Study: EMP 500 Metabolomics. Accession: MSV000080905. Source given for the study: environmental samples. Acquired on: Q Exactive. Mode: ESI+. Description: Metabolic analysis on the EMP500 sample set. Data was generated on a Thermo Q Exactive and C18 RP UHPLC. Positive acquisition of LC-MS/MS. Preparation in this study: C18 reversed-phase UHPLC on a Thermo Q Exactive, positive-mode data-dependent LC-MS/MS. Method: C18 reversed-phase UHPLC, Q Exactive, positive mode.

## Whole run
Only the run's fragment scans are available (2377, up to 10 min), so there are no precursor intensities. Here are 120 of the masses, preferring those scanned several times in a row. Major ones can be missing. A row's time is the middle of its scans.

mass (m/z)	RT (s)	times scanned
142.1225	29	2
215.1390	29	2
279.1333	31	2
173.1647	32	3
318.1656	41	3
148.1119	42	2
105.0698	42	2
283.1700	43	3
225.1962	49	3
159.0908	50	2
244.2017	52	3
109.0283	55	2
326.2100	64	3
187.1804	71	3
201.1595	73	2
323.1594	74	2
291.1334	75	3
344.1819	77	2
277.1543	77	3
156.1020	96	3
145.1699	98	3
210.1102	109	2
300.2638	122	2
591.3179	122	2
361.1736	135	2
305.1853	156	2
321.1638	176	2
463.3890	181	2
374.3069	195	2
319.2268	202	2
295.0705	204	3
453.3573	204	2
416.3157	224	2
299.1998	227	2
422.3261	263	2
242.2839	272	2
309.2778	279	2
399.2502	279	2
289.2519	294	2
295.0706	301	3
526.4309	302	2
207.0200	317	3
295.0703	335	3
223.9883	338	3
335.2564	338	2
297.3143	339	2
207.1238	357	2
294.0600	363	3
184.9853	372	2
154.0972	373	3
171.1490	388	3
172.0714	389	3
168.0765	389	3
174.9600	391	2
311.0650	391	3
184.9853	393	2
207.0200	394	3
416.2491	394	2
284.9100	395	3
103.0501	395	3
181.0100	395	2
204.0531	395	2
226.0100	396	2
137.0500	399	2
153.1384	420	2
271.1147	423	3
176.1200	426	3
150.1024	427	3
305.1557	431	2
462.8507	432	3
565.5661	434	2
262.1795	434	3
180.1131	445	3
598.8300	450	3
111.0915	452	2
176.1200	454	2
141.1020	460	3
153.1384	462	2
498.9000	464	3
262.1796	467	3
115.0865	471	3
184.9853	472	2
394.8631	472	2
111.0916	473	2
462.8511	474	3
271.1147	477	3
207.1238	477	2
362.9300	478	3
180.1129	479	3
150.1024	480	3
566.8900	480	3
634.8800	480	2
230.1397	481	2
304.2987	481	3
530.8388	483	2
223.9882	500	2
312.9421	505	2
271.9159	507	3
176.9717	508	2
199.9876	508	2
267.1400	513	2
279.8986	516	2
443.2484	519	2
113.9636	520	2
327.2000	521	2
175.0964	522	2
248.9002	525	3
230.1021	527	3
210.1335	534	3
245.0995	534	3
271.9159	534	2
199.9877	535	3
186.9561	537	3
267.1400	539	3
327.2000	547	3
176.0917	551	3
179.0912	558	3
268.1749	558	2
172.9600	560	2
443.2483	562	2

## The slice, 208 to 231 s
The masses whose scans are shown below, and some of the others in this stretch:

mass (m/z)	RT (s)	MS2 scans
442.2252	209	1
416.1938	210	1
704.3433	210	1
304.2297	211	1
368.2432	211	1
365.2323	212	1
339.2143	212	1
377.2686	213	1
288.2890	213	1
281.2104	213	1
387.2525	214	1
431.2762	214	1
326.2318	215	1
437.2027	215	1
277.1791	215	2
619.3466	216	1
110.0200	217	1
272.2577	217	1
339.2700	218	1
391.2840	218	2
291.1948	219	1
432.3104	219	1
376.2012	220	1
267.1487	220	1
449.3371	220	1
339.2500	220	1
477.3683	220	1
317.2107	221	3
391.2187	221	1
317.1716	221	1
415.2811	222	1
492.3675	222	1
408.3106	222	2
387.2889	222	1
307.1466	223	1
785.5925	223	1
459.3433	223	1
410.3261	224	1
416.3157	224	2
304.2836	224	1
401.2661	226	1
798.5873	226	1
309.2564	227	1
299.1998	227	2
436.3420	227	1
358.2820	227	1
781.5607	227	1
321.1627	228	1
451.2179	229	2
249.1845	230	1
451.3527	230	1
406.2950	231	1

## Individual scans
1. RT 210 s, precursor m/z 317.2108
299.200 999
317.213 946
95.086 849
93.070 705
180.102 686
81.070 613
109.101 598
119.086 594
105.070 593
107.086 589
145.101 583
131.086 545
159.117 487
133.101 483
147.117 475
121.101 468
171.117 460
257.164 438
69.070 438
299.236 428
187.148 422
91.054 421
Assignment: Tentatively hydroxyretinoate, CC(C=CC1=C(C)C(O)CCC1(C)C)=CC=CC(C)=CC(=O)O (C20H28O3, [M+H]+). Confidence 0.53.
Ranked candidates for C20H28O3 [M+H]+: 0.53 hydroxyretinoate, CC(C=CC1=C(C)C(O)CCC1(C)C)=CC=CC(C)=CC(=O)O; 0.47 something else
Peak assignments: m/z 69.070 C5H9+; m/z 81.070 C6H9+; m/z 91.054 C7H7+; m/z 93.070 C7H9+; m/z 95.086 C7H11+; m/z 105.070 C8H9+; m/z 107.086 C8H11+; m/z 109.101 C8H13+; m/z 119.086 C9H11+ (C11H18O3 lost); m/z 121.101 C9H13+ (C11H16O3 lost); m/z 131.086 C10H11+ (C10H18O3 lost); m/z 133.101 C10H13+ (C10H16O3 lost); m/z 145.101 C11H13+ (C9H16O3 lost); m/z 147.117 C11H15+ (C9H14O3 lost); m/z 159.117 C12H15+ (C8H14O3 lost); m/z 171.117 C13H15+ (C7H14O3 lost); m/z 187.148 C14H19+ (C6H10O3 lost); m/z 299.200 C20H27O2+ (H2O lost); m/z 317.213 C20H29O3+ (precursor)

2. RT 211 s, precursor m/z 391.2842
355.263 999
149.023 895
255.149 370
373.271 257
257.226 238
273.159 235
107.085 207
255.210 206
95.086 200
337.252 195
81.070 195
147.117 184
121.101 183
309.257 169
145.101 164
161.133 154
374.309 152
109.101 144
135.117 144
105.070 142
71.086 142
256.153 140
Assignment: C24H39O4+; most likely C24H38O4 as [M+H]+. No structure assigned. Confidence 0.82.
Ranked candidates for C24H38O4 [M+H]+: 0.05 3alpha,12alpha-Dihydroxy-5beta-chol-22-en-24-oic Acid, CC(C=CC(=O)O)C1CCC2C3CCC4CC(O)CCC4(C)C3CC(O)C12C; 0.04 3alpha,7beta-Dihydroxy-5beta-chol-22-en-24-oic Acid, CC(C=CC(=O)O)C1CCC2C3C(O)CC4CC(O)CCC4(C)C3CCC12C; 0.03 3beta-Hydroxy-11-oxo-5beta-cholan-24-oic Acid, CC(CCC(=O)O)C1CCC2C3CCC4CC(O)CCC4(C)C3C(=O)CC12C; 0.88 something else
Peak assignments: m/z 71.086 C5H11+; m/z 81.070 C6H9+; m/z 95.086 C7H11+; m/z 105.070 C8H9+; m/z 107.085 C8H11+; m/z 109.101 C8H13+; m/z 121.101 C9H13+; m/z 135.117 C10H15+; m/z 145.101 C11H13+; m/z 147.117 C11H15+; m/z 149.023 C8H5O3+; m/z 161.133 C12H17+; m/z 255.210 C19H27+ (C5H12O4 lost); m/z 257.226 C19H29+ (C5H10O4 lost); m/z 309.257 C23H33+; m/z 337.252 C24H33O+ (3 H2O lost); m/z 355.263 C24H35O2+ (2 H2O lost)

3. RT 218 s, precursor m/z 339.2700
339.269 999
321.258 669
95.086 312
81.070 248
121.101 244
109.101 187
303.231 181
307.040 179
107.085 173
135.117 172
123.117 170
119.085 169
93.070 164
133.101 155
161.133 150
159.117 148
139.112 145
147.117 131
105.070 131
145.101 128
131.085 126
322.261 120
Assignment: Small ions: 161.133 C12H17+, 159.117 C12H15+, 147.117 C11H15+, 145.101 C11H13+, 135.117 C10H15+, 133.101 C10H13+, 131.085 C10H11+, 123.117 C9H15+, 121.101 C9H13+, 119.085 C9H11+, 109.101 C8H13+, 107.085 C8H11+, 105.070 C8H9+, 95.086 C7H11+, 93.070 C7H9+, 81.070 C6H9+. Formula: undetermined. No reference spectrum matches.

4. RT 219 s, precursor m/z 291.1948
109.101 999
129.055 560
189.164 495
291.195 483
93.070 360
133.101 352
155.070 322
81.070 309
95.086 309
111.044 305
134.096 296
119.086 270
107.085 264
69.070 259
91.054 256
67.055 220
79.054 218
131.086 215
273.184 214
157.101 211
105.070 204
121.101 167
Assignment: Composition C18H27O3+; not identified further. Confidence 0.99.
Peak assignments: m/z 67.055 C5H7+; m/z 69.070 C5H9+; m/z 79.054 C6H7+; m/z 81.070 C6H9+; m/z 91.054 C7H7+; m/z 93.070 C7H9+ (C11H18O3 lost); m/z 95.086 C7H11+ (C11H16O3 lost); m/z 105.070 C8H9+ (C10H18O3 lost); m/z 107.085 C8H11+ (C10H16O3 lost); m/z 109.101 C8H13+ (C10H14O3 lost); m/z 111.044 C6H7O2+ (C12H20O lost); m/z 119.086 C9H11+ (C9H16O3 lost); m/z 121.101 C9H13+ (C9H14O3 lost); m/z 129.055 C6H9O3+ (C12H18 lost); m/z 131.086 C10H11+ (C8H16O3 lost); m/z 133.101 C10H13+ (C8H14O3 lost); m/z 155.070 C8H11O3+ (C10H16 lost); m/z 157.101 C12H13+ (C6H14O3 lost); m/z 189.164 C14H21+ (C4H6O3 lost); m/z 273.184 C18H25O2+ (H2O lost); m/z 291.195 C18H27O3+ (precursor)

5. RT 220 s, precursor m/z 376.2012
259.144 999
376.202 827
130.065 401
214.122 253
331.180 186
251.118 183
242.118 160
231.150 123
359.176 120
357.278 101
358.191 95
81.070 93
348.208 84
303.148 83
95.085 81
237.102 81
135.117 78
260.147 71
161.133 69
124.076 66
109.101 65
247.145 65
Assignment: C23H26N3O2+; most likely C23H25N3O2 as [M+H]+. No structure assigned. Confidence 0.86.
Peak assignments: m/z 81.070 C6H9+; m/z 95.085 C7H11+; m/z 109.101 C8H13+; m/z 124.076 C7H10NO+; m/z 130.065 C9H8N+; m/z 135.117 C10H15+; m/z 161.133 C12H17+; m/z 214.122 C14H16NO+ (C9H10N2O lost); m/z 231.150 C14H19N2O+ (C9H7NO lost); m/z 237.102 C15H13N2O+ (C8H13NO lost); m/z 242.118 C15H16NO2+ (C8H10N2 lost); m/z 247.145 C14H19N2O2+ (C9H7N lost); m/z 251.118 C16H15N2O+ (C7H11NO lost); m/z 259.144 C15H19N2O2+ (C8H7N lost); m/z 303.148 C20H19N2O+ (C3H7NO lost); m/z 331.180 C22H23N2O+ (CH3NO lost); m/z 348.208 C22H26N3O+ (CO lost); m/z 358.191 C23H24N3O+ (H2O lost); m/z 359.176 C23H23N2O2+ (NH3 lost); m/z 376.202 C23H26N3O2+ (precursor)

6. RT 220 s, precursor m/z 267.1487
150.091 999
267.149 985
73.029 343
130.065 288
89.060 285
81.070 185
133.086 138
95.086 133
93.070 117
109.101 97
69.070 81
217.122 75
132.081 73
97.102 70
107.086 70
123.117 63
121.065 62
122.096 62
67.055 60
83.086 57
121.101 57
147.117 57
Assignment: Composition C17H19N2O+; not identified further. Confidence 0.92.
Peak assignments: m/z 67.055 C5H7+; m/z 69.070 C5H9+ (C12H10N2O lost); m/z 81.070 C6H9+ (C11H10N2O lost); m/z 83.086 C6H11+ (C11H8N2O lost); m/z 93.070 C7H9+ (C10H10N2O lost); m/z 95.086 C7H11+ (C10H8N2O lost); m/z 97.102 C7H13+ (C10H6N2O lost); m/z 107.086 C8H11+ (C9H8N2O lost); m/z 109.101 C8H13+ (C9H6N2O lost); m/z 121.065 C8H9O+ (C9H10N2 lost); m/z 121.101 C9H13+ (C8H6N2O lost); m/z 122.096 C8H12N+ (C9H7NO lost); m/z 123.117 C9H15+ (C8H4N2O lost); m/z 130.065 C9H8N+ (C8H11NO lost); m/z 132.081 C9H10N+ (C8H9NO lost); m/z 147.117 C11H15+ (C6H4N2O lost); m/z 150.091 C9H12NO+ (C8H7N lost); m/z 267.149 C17H19N2O+ (precursor)

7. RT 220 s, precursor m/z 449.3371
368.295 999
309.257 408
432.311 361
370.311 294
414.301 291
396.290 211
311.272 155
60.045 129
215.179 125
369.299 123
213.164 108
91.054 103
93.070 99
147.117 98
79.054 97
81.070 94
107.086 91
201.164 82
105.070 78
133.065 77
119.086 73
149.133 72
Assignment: Composition C26H45N2O4+; not identified further. Confidence 0.94.
Peak assignments: m/z 60.045 C2H6NO+; m/z 79.054 C6H7+; m/z 81.070 C6H9+; m/z 91.054 C7H7+; m/z 93.070 C7H9+; m/z 105.070 C8H9+; m/z 107.086 C8H11+; m/z 119.086 C9H11+; m/z 133.065 C9H9O+; m/z 147.117 C11H15+; m/z 149.133 C11H17+; m/z 201.164 C15H21+; m/z 213.164 C16H21+; m/z 215.179 C16H23+; m/z 309.257 C23H33+; m/z 311.272 C23H35+ (C3H10N2O4 lost); m/z 368.295 C25H38NO+; m/z 370.311 C25H40NO+ (CH5NO3 lost); m/z 396.290 C26H38NO2+ (2 H2O + NH3 lost); m/z 414.301 C26H40NO3+ (H2O + NH3 lost); m/z 432.311 C26H42NO4+ (NH3 lost)

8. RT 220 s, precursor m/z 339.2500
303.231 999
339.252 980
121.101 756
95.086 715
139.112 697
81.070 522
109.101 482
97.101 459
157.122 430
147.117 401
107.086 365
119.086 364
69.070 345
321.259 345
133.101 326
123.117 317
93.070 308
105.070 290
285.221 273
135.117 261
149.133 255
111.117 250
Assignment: Tentatively 9,10-Dihydroxystearic acid, CCCCCCCCC(O)C(O)CCCCCCCC(=O)O or a related isomer (C18H36O4, [M+Na]+). This scan alone may not settle the call. Confidence 0.58.
Ranked candidates for C18H36O4 [M+Na]+: 0.18 9,10-Dihydroxystearic acid, CCCCCCCCC(O)C(O)CCCCCCCC(=O)O; 0.04 9,18-dihydroxyoctadecanoic acid, O=C(O)CCCCCCCC(O)CCCCCCCCCO; 0.03 10,11-dihydroxy stearic acid, CCCCCCCC(O)C(O)CCCCCCCCC(=O)O; 0.75 something else
Peak assignments: m/z 69.070 C5H9+; m/z 81.070 C6H9+; m/z 93.070 C7H9+; m/z 95.086 C7H11+; m/z 97.101 C7H13+; m/z 105.070 C8H9+; m/z 107.086 C8H11+; m/z 109.101 C8H13+; m/z 111.117 C8H15+; m/z 119.086 C9H11+; m/z 121.101 C9H13+; m/z 123.117 C9H15+; m/z 133.101 C10H13+; m/z 135.117 C10H15+; m/z 139.112 C9H15O+; m/z 147.117 C11H15+; m/z 149.133 C11H17+; m/z 157.122 C9H17O2+ (C9H19NaO2 lost); m/z 339.252 C18H36NaO4+ (precursor)

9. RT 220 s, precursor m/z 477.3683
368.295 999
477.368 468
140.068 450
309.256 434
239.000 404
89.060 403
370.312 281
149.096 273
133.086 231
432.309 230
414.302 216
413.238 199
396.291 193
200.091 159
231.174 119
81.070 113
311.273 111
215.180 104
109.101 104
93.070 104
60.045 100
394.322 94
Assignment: Mass differences fit C2H7N to 432.309. Small ions: 149.096 C10H13O+, 133.086 C6H13O3+, 109.101 C8H13+, 93.070 C7H9+, 89.060 C4H9O2+, 81.070 C6H9+, 60.045 C2H6NO+. Formula: undetermined. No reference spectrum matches.

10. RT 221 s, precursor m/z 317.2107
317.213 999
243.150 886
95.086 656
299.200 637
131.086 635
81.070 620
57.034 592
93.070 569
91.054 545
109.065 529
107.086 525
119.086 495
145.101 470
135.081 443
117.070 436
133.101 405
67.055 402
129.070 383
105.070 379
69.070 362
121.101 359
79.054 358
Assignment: Composition C20H29O3+; not identified further. Confidence 1.00.
Ranked candidates for C20H28O3 [M+H]+: 0.20 Cafestol, CC12CCc3occc3C1CCC13CC(CCC12)C(O)(CO)C3; 0.06 C=CC1(C)CC2CCC3C(C)(C(=O)O)CCCC3(C)C2=CC1=O; 0.03 CC(C)c1ccc2c(c1)C(O)CC1C(C)(C(=O)O)CCCC21C; 0.71 something else
Peak assignments: m/z 57.034 C3H5O+; m/z 67.055 C5H7+; m/z 69.070 C5H9+; m/z 79.054 C6H7+; m/z 81.070 C6H9+; m/z 91.054 C7H7+; m/z 93.070 C7H9+; m/z 95.086 C7H11+; m/z 105.070 C8H9+; m/z 107.086 C8H11+; m/z 109.065 C7H9O+; m/z 117.070 C9H9+; m/z 119.086 C9H11+ (C11H18O3 lost); m/z 121.101 C9H13+ (C11H16O3 lost); m/z 129.070 C10H9+ (C10H20O3 lost); m/z 131.086 C10H11+ (C10H18O3 lost); m/z 133.101 C10H13+ (C10H16O3 lost); m/z 135.081 C9H11O+ (C11H18O2 lost); m/z 145.101 C11H13+ (C9H16O3 lost); m/z 299.200 C20H27O2+ (H2O lost); m/z 317.213 C20H29O3+ (precursor)

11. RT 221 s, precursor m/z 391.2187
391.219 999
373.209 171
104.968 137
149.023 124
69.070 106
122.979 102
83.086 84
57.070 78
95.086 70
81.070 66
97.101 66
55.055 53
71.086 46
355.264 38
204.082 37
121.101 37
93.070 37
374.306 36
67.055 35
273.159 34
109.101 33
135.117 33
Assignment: Mass differences fit H2O to 373.209. Small ions: 135.117 C10H15+, 121.101 C9H13+, 109.101 C8H13+, 97.101 C7H13+, 95.086 C7H11+, 93.070 C7H9+, 83.086 C6H11+, 81.070 C6H9+, 71.086 C5H11+, 69.070 C5H9+, 67.055 C5H7+, 57.070 C4H9+, 55.055 C4H7+. Formula: undetermined. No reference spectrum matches.

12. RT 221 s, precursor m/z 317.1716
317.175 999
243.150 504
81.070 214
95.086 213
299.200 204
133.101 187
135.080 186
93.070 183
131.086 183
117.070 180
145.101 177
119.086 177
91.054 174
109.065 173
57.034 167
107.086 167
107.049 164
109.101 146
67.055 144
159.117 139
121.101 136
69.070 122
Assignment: Small ions: 159.117 C12H15+, 145.101 C11H13+, 133.101 C10H13+, 131.086 C10H11+, 121.101 C9H13+, 119.086 C9H11+, 117.070 C9H9+, 109.101 C8H13+, 109.065 C7H9O+, 107.086 C8H11+, 107.049 C7H7O+, 95.086 C7H11+, 93.070 C7H9+, 91.054 C7H7+, 81.070 C6H9+, 69.070 C5H9+, 67.055 C5H7+, 57.034 C3H5O+. Formula: undetermined. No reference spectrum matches.

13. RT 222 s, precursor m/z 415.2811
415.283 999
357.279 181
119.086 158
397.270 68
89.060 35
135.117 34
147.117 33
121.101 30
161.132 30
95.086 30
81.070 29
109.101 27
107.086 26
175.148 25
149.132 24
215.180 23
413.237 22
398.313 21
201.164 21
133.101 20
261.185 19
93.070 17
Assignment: Tentatively Deoxycholic acid, CC(CCC(=O)O)C1CCC2C3CCC4CC(O)CCC4(C)C3CC(O)C12C (C24H40O4, [M+Na]+). Confidence 0.62.
Ranked candidates for C24H40O4 [M+Na]+: 0.62 Deoxycholic acid, CC(CCC(=O)O)C1CCC2C3CCC4CC(O)CCC4(C)C3CC(O)C12C; 0.38 something else
Peak assignments: m/z 81.070 C6H9+; m/z 93.070 C7H9+; m/z 95.086 C7H11+; m/z 107.086 C8H11+; m/z 109.101 C8H13+; m/z 119.086 C9H11+; m/z 121.101 C9H13+; m/z 133.101 C10H13+; m/z 135.117 C10H15+; m/z 147.117 C11H15+; m/z 149.132 C11H17+; m/z 161.132 C12H17+; m/z 175.148 C13H19+; m/z 201.164 C15H21+; m/z 215.180 C16H23+; m/z 261.185 C17H25O2+ (C7H15NaO2 lost); m/z 357.279 C24H37O2+; m/z 397.270 C24H38NaO3+ (H2O lost); m/z 415.283 C24H40NaO4+ (precursor)

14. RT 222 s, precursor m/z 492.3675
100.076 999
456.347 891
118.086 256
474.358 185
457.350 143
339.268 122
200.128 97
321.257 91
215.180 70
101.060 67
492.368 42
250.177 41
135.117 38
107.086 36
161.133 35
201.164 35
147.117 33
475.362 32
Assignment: Likely Val-DCA, CC(C)C(NC(=O)CCC(C)C1CCC2C3CCC4CC(O)CCC4(C)C3CC(O)C12C)C(=O)O or a close isomer (C29H49NO5, [M+H]+). Confidence 0.72. Class: Steroids and steroid derivatives.
Peak assignments: m/z 100.076 C5H10NO+; m/z 101.060 C5H9O2+; m/z 118.086 C5H12NO2+; m/z 200.128 C10H18NO3+; m/z 215.180 C16H23+; m/z 456.347 C29H46NO3+ (2 H2O lost); m/z 474.358 C29H48NO4+ (H2O lost); m/z 492.368 C29H50NO5+ (precursor)

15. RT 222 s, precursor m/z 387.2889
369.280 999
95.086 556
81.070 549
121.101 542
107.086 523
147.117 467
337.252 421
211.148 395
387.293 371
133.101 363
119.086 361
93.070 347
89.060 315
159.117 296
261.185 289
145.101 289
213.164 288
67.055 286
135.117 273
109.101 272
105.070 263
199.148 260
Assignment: Likely COC(=O)CCC(C)C1CCC2C3C(O)C(O)C4CC(O)CCC4(C)C3CCC12C or a close isomer (C25H42O5, [M+H-2H2O]+). Confidence 0.80. Class: Steroids and steroid derivatives.
Ranked candidates: 0.22 COC(=O)CCC(C)C1CCC2C3C(O)C(O)C4CC(O)CCC4(C)C3CCC12C as [M+H-2H2O]+; 0.08 COC(=O)CCC(C)C1CCC2C3C(O)CC4(O)CC(O)CCC4(C)C3CCC12C as [M+H-2H2O]+; 0.04 COC(=O)CCC(C)C1CCC2C3CC(=O)C4CC(O)CCC4(C)C3CCC12C as [M+H-H2O]+; 0.66 something else
Peak assignments: m/z 67.055 C5H7+; m/z 81.070 C6H9+; m/z 93.070 C7H9+; m/z 95.086 C7H11+; m/z 105.070 C8H9+; m/z 107.086 C8H11+; m/z 109.101 C8H13+; m/z 119.086 C9H11+; m/z 121.101 C9H13+; m/z 133.101 C10H13+; m/z 135.117 C10H15+; m/z 145.101 C11H13+; m/z 147.117 C11H15+; m/z 159.117 C12H15+; m/z 199.148 C15H19+ (C10H20O3 lost); m/z 211.148 C16H19+ (C9H20O3 lost); m/z 213.164 C16H21+ (C9H18O3 lost); m/z 261.185 C17H25O2+ (C8H14O lost); m/z 337.252 C24H33O+; m/z 369.280 C25H37O2+ (H2O lost); m/z 387.293 C25H39O3+ (precursor)

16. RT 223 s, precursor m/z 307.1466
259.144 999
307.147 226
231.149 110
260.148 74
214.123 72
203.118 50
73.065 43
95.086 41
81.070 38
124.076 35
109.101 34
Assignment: C16H23N2O2S+; most likely C16H22N2O2S as [M+H]+. No structure assigned. Confidence 0.77.
Peak assignments: m/z 73.065 C4H9O+; m/z 95.086 C7H11+; m/z 203.118 C12H15N2O+ (C4H8OS lost); m/z 214.123 C14H16NO+ (C2H7NOS lost); m/z 231.149 C14H19N2O+ (C2H4OS lost); m/z 259.144 C15H19N2O2+ (CH4S lost); m/z 307.147 C16H23N2O2S+ (precursor)

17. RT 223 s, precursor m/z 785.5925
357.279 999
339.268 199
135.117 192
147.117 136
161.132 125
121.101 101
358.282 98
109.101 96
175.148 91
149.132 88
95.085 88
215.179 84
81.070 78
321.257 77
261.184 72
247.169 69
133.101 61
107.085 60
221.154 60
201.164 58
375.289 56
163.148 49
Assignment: Elutes with scan 13, and the two masses fit one molecule, C24H40O4, as [M+Na]+ there and [2M+H]+ here. The ion is then C48H81O8+.
Peak assignments: m/z 81.070 C6H9+; m/z 95.085 C7H11+; m/z 107.085 C8H11+; m/z 109.101 C8H13+; m/z 121.101 C9H13+; m/z 133.101 C10H13+; m/z 135.117 C10H15+; m/z 147.117 C11H15+; m/z 149.132 C11H17+; m/z 161.132 C12H17+; m/z 163.148 C12H19+; m/z 175.148 C13H19+; m/z 201.164 C15H21+; m/z 215.179 C16H23+; m/z 221.154 C14H21O2+; m/z 247.169 C16H23O2+; m/z 261.184 C17H25O2+; m/z 321.257 C24H33+; m/z 339.268 C24H35O+; m/z 357.279 C24H37O2+; m/z 375.289 C24H39O3+

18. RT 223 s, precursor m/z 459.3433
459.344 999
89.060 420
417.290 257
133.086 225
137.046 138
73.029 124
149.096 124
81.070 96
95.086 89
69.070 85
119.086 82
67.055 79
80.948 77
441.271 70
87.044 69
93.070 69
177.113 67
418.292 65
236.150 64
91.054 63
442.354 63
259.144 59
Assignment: Small ions: 149.096 C10H13O+, 137.046 C5H5N4O+, 133.086 C6H13O3+, 119.086 C9H11+, 95.086 C7H11+, 93.070 C7H9+, 91.054 C7H7+, 89.060 C4H9O2+, 87.044 C4H7O2+, 81.070 C6H9+, 73.029 C3H5O2+, 69.070 C5H9+, 67.055 C5H7+. Formula: undetermined. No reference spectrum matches.

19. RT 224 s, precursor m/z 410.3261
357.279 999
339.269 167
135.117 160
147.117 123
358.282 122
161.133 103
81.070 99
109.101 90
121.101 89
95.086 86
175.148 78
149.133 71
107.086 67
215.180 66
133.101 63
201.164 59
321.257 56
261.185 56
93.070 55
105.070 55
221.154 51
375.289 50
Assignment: Appears at about the same time as scan 13, and the two masses fit one molecule, C24H40O4, as [M+Na]+ there and [M+NH4]+ here. Likely Deoxycholic acid, CC(CCC(=O)O)C1CCC2C3CCC4CC(O)CCC4(C)C3CC(O)C12C or a close isomer (C24H40O4, [M+NH4]+). Confidence 0.83.
Ranked candidates for C24H40O4 [M+NH4]+: 0.40 Deoxycholic acid, CC(CCC(=O)O)C1CCC2C3CCC4CC(O)CCC4(C)C3CC(O)C12C; 0.08 Hyodeoxycholic acid, CC(CCC(=O)O)C1CCC2C3CC(O)C4CC(O)CCC4(C)C3CCC12C; 0.08 ChenoDeoxyCholic acid, CC(CCC(=O)O)C1CCC2C3C(O)CC4CC(O)CCC4(C)C3CCC12C; 0.04 CC(CCC(=O)O)C1CCC2C3CCC4CC(O)CCC4(C)C3C(O)CC12C; 0.04 11beta,12beta-Dihydroxy-5beta-cholan-24-oic Acid, CC(CCC(=O)O)C1CCC2C3CCC4CCCCC4(C)C3C(O)C(O)C12C; 0.36 something else
Peak assignments: m/z 81.070 C6H9+; m/z 93.070 C7H9+; m/z 95.086 C7H11+; m/z 105.070 C8H9+; m/z 107.086 C8H11+; m/z 109.101 C8H13+; m/z 121.101 C9H13+; m/z 133.101 C10H13+; m/z 135.117 C10H15+; m/z 147.117 C11H15+; m/z 149.133 C11H17+; m/z 161.133 C12H17+; m/z 175.148 C13H19+; m/z 201.164 C15H21+; m/z 215.180 C16H23+; m/z 221.154 C14H21O2+ (C10H23NO2 lost); m/z 321.257 C24H33+; m/z 339.269 C24H35O+; m/z 357.279 C24H37O2+ (2 H2O + NH3 lost); m/z 375.289 C24H39O3+ (H2O + NH3 lost)

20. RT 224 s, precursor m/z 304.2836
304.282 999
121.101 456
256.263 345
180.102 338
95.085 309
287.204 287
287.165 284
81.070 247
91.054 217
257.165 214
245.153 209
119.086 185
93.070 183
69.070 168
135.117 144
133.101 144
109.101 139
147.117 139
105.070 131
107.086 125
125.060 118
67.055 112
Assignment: Small ions: 95.085 C7H11+, 93.070 C7H9+, 91.054 C7H7+, 81.070 C6H9+, 69.070 C5H9+, 67.055 C5H7+. Formula: undetermined. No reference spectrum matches.

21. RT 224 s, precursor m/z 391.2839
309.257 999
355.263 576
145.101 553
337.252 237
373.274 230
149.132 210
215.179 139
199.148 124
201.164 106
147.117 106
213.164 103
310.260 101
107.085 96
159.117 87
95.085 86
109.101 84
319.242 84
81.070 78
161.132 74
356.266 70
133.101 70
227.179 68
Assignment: C24H38O4, seen as [M+H]+. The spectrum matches 12-Ketolithocholic acid, CC(CCC(=O)O)C1CCC2C3CCC4CC(O)CCC4(C)C3CC(=O)C12C (MSI level 2). A positional isomer or stereoisomer could give the same spectrum.
Peak assignments: m/z 81.070 C6H9+; m/z 95.085 C7H11+; m/z 107.085 C8H11+; m/z 109.101 C8H13+; m/z 133.101 C10H13+; m/z 145.101 C11H13+; m/z 147.117 C11H15+; m/z 149.132 C11H17+; m/z 159.117 C12H15+; m/z 161.132 C12H17+; m/z 199.148 C15H19+ (C9H20O4 lost); m/z 201.164 C15H21+ (C9H18O4 lost); m/z 213.164 C16H21+ (C8H18O4 lost); m/z 215.179 C16H23+ (C8H16O4 lost); m/z 227.179 C17H23+ (C7H16O4 lost); m/z 309.257 C23H33+; m/z 319.242 C24H31+; m/z 337.252 C24H33O+ (3 H2O lost); m/z 355.263 C24H35O2+ (2 H2O lost); m/z 373.274 C24H37O3+ (H2O lost)

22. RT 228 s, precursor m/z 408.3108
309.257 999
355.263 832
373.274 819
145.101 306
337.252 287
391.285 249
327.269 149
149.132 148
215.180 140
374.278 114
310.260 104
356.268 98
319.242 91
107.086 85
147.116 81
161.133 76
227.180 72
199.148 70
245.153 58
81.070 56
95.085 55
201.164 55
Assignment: Comes out with scan 21, and together they fit one molecule, C24H38O4, as [M+H]+ there and [M+NH4]+ here. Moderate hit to 12-Ketolithocholic acid, CC(CCC(=O)O)C1CCC2C3CCC4CC(O)CCC4(C)C3CC(=O)C12C; C24H38O4 as [M+NH4]+. The formula is firmer than the structure.
Peak assignments: m/z 81.070 C6H9+; m/z 95.085 C7H11+; m/z 107.086 C8H11+; m/z 145.101 C11H13+; m/z 147.116 C11H15+; m/z 149.132 C11H17+; m/z 161.133 C12H17+; m/z 199.148 C15H19+; m/z 201.164 C15H21+; m/z 215.180 C16H23+ (C8H19NO4 lost); m/z 309.257 C23H33+; m/z 337.252 C24H33O+; m/z 355.263 C24H35O2+ (2 H2O + NH3 lost); m/z 373.274 C24H37O3+ (H2O + NH3 lost); m/z 391.285 C24H39O4+ (NH3 lost)

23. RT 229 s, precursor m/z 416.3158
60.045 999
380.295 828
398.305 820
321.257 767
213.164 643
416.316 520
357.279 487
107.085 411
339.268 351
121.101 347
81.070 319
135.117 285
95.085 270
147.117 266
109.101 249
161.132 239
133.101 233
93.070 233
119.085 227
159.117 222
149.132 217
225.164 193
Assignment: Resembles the [M+H-H2O]+ spectrum of Ser-DCA (CC(CCC(=O)NC(CO)C(=O)O)C1CCC2C3CCC4CC(O)CCC4(C)C3CC(O)C12C, m/z 462.3214); the precursor differs by -CH2O2. Ion formula C26H42NO3+. The scaffold is a hypothesis.
Peak assignments: m/z 60.045 C2H6NO+; m/z 81.070 C6H9+; m/z 93.070 C7H9+; m/z 95.085 C7H11+; m/z 107.085 C8H11+; m/z 109.101 C8H13+; m/z 119.085 C9H11+; m/z 121.101 C9H13+; m/z 133.101 C10H13+; m/z 135.117 C10H15+; m/z 147.117 C11H15+; m/z 149.132 C11H17+; m/z 159.117 C12H15+; m/z 161.132 C12H17+; m/z 213.164 C16H21+; m/z 225.164 C17H21+ (C9H21NO3 lost); m/z 321.257 C24H33+; m/z 339.268 C24H35O+ (C2H7NO2 lost); m/z 380.295 C26H38NO+ (2 H2O lost); m/z 398.305 C26H40NO2+ (H2O lost); m/z 416.316 C26H42NO3+ (precursor)

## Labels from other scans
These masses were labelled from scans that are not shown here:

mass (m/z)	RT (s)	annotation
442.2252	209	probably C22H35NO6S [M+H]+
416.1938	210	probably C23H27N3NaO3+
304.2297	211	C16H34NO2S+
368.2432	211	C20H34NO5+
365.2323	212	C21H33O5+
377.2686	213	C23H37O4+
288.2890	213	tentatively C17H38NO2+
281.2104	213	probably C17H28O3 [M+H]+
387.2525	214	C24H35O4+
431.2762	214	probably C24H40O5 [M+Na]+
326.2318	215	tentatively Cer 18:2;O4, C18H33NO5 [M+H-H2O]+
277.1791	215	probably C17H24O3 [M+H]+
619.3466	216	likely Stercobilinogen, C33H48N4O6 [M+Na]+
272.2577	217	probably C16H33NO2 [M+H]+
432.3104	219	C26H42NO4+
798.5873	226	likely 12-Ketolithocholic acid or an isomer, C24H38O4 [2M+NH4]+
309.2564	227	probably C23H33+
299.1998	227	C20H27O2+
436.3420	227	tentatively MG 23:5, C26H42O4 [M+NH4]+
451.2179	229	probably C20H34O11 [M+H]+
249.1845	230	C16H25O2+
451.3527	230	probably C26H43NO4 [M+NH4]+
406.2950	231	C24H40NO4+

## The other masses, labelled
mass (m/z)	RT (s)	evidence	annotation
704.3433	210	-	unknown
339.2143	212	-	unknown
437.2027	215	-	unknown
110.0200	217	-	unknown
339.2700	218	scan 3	unknown
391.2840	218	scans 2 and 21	putatively 12-Ketolithocholic acid, C24H38O4 [M+H]+
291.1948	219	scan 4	C18H27O3+
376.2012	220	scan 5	probably C23H25N3O2 [M+H]+
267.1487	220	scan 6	C17H19N2O+
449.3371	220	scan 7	C26H45N2O4+
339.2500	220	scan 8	tentatively 9,10-Dihydroxystearic acid or an isomer, C18H36O4 [M+Na]+
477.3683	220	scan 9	unknown
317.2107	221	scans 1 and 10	tentatively hydroxyretinoate, C20H28O3 [M+H]+
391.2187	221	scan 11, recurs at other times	unknown (perhaps background, or a peak's tail)
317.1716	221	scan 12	unknown
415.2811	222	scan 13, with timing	probably [M+Na]+ of the molecule that gives 410.3261 (likely Deoxycholic acid or an isomer)
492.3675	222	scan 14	likely Val-DCA or an isomer, C29H49NO5 [M+H]+
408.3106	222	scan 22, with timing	probably [M+NH4]+ of the molecule that gives 391.2840 (putatively 12-Ketolithocholic acid)
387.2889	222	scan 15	likely COC(=O)CCC(C)C1CCC2C3C(O)C(O)C4CC(O)CCC4(C)C3CCC12C or an isomer, C25H42O5 [M+H-2H2O]+
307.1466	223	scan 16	probably C16H22N2O2S [M+H]+
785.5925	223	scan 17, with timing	probably [2M+H]+ of the molecule that gives 410.3261 (likely Deoxycholic acid or an isomer)
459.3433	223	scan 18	unknown
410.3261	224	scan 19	likely Deoxycholic acid or an isomer, C24H40O4 [M+NH4]+
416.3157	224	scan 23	C26H42NO3+
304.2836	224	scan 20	unknown
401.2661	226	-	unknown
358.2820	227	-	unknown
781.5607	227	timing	probably [2M+H]+ of the molecule that gives 798.5873 (likely 12-Ketolithocholic acid or an isomer)
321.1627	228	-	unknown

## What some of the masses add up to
- At 218 s, 2 masses probably come from one molecule, putatively 12-Ketolithocholic acid (C24H38O4): 391.2840 [M+H]+ and 408.3106 [M+NH4]+.
- At 224 s, 3 masses probably come from one molecule, likely Deoxycholic acid or an isomer (C24H40O4): 410.3261 [M+NH4]+, 415.2811 [M+Na]+ and 785.5925 [2M+H]+.
- At 226 s, 2 masses probably come from one molecule, likely 12-Ketolithocholic acid or an isomer (C24H38O4): 798.5873 [2M+NH4]+ and 781.5607 [2M+H]+.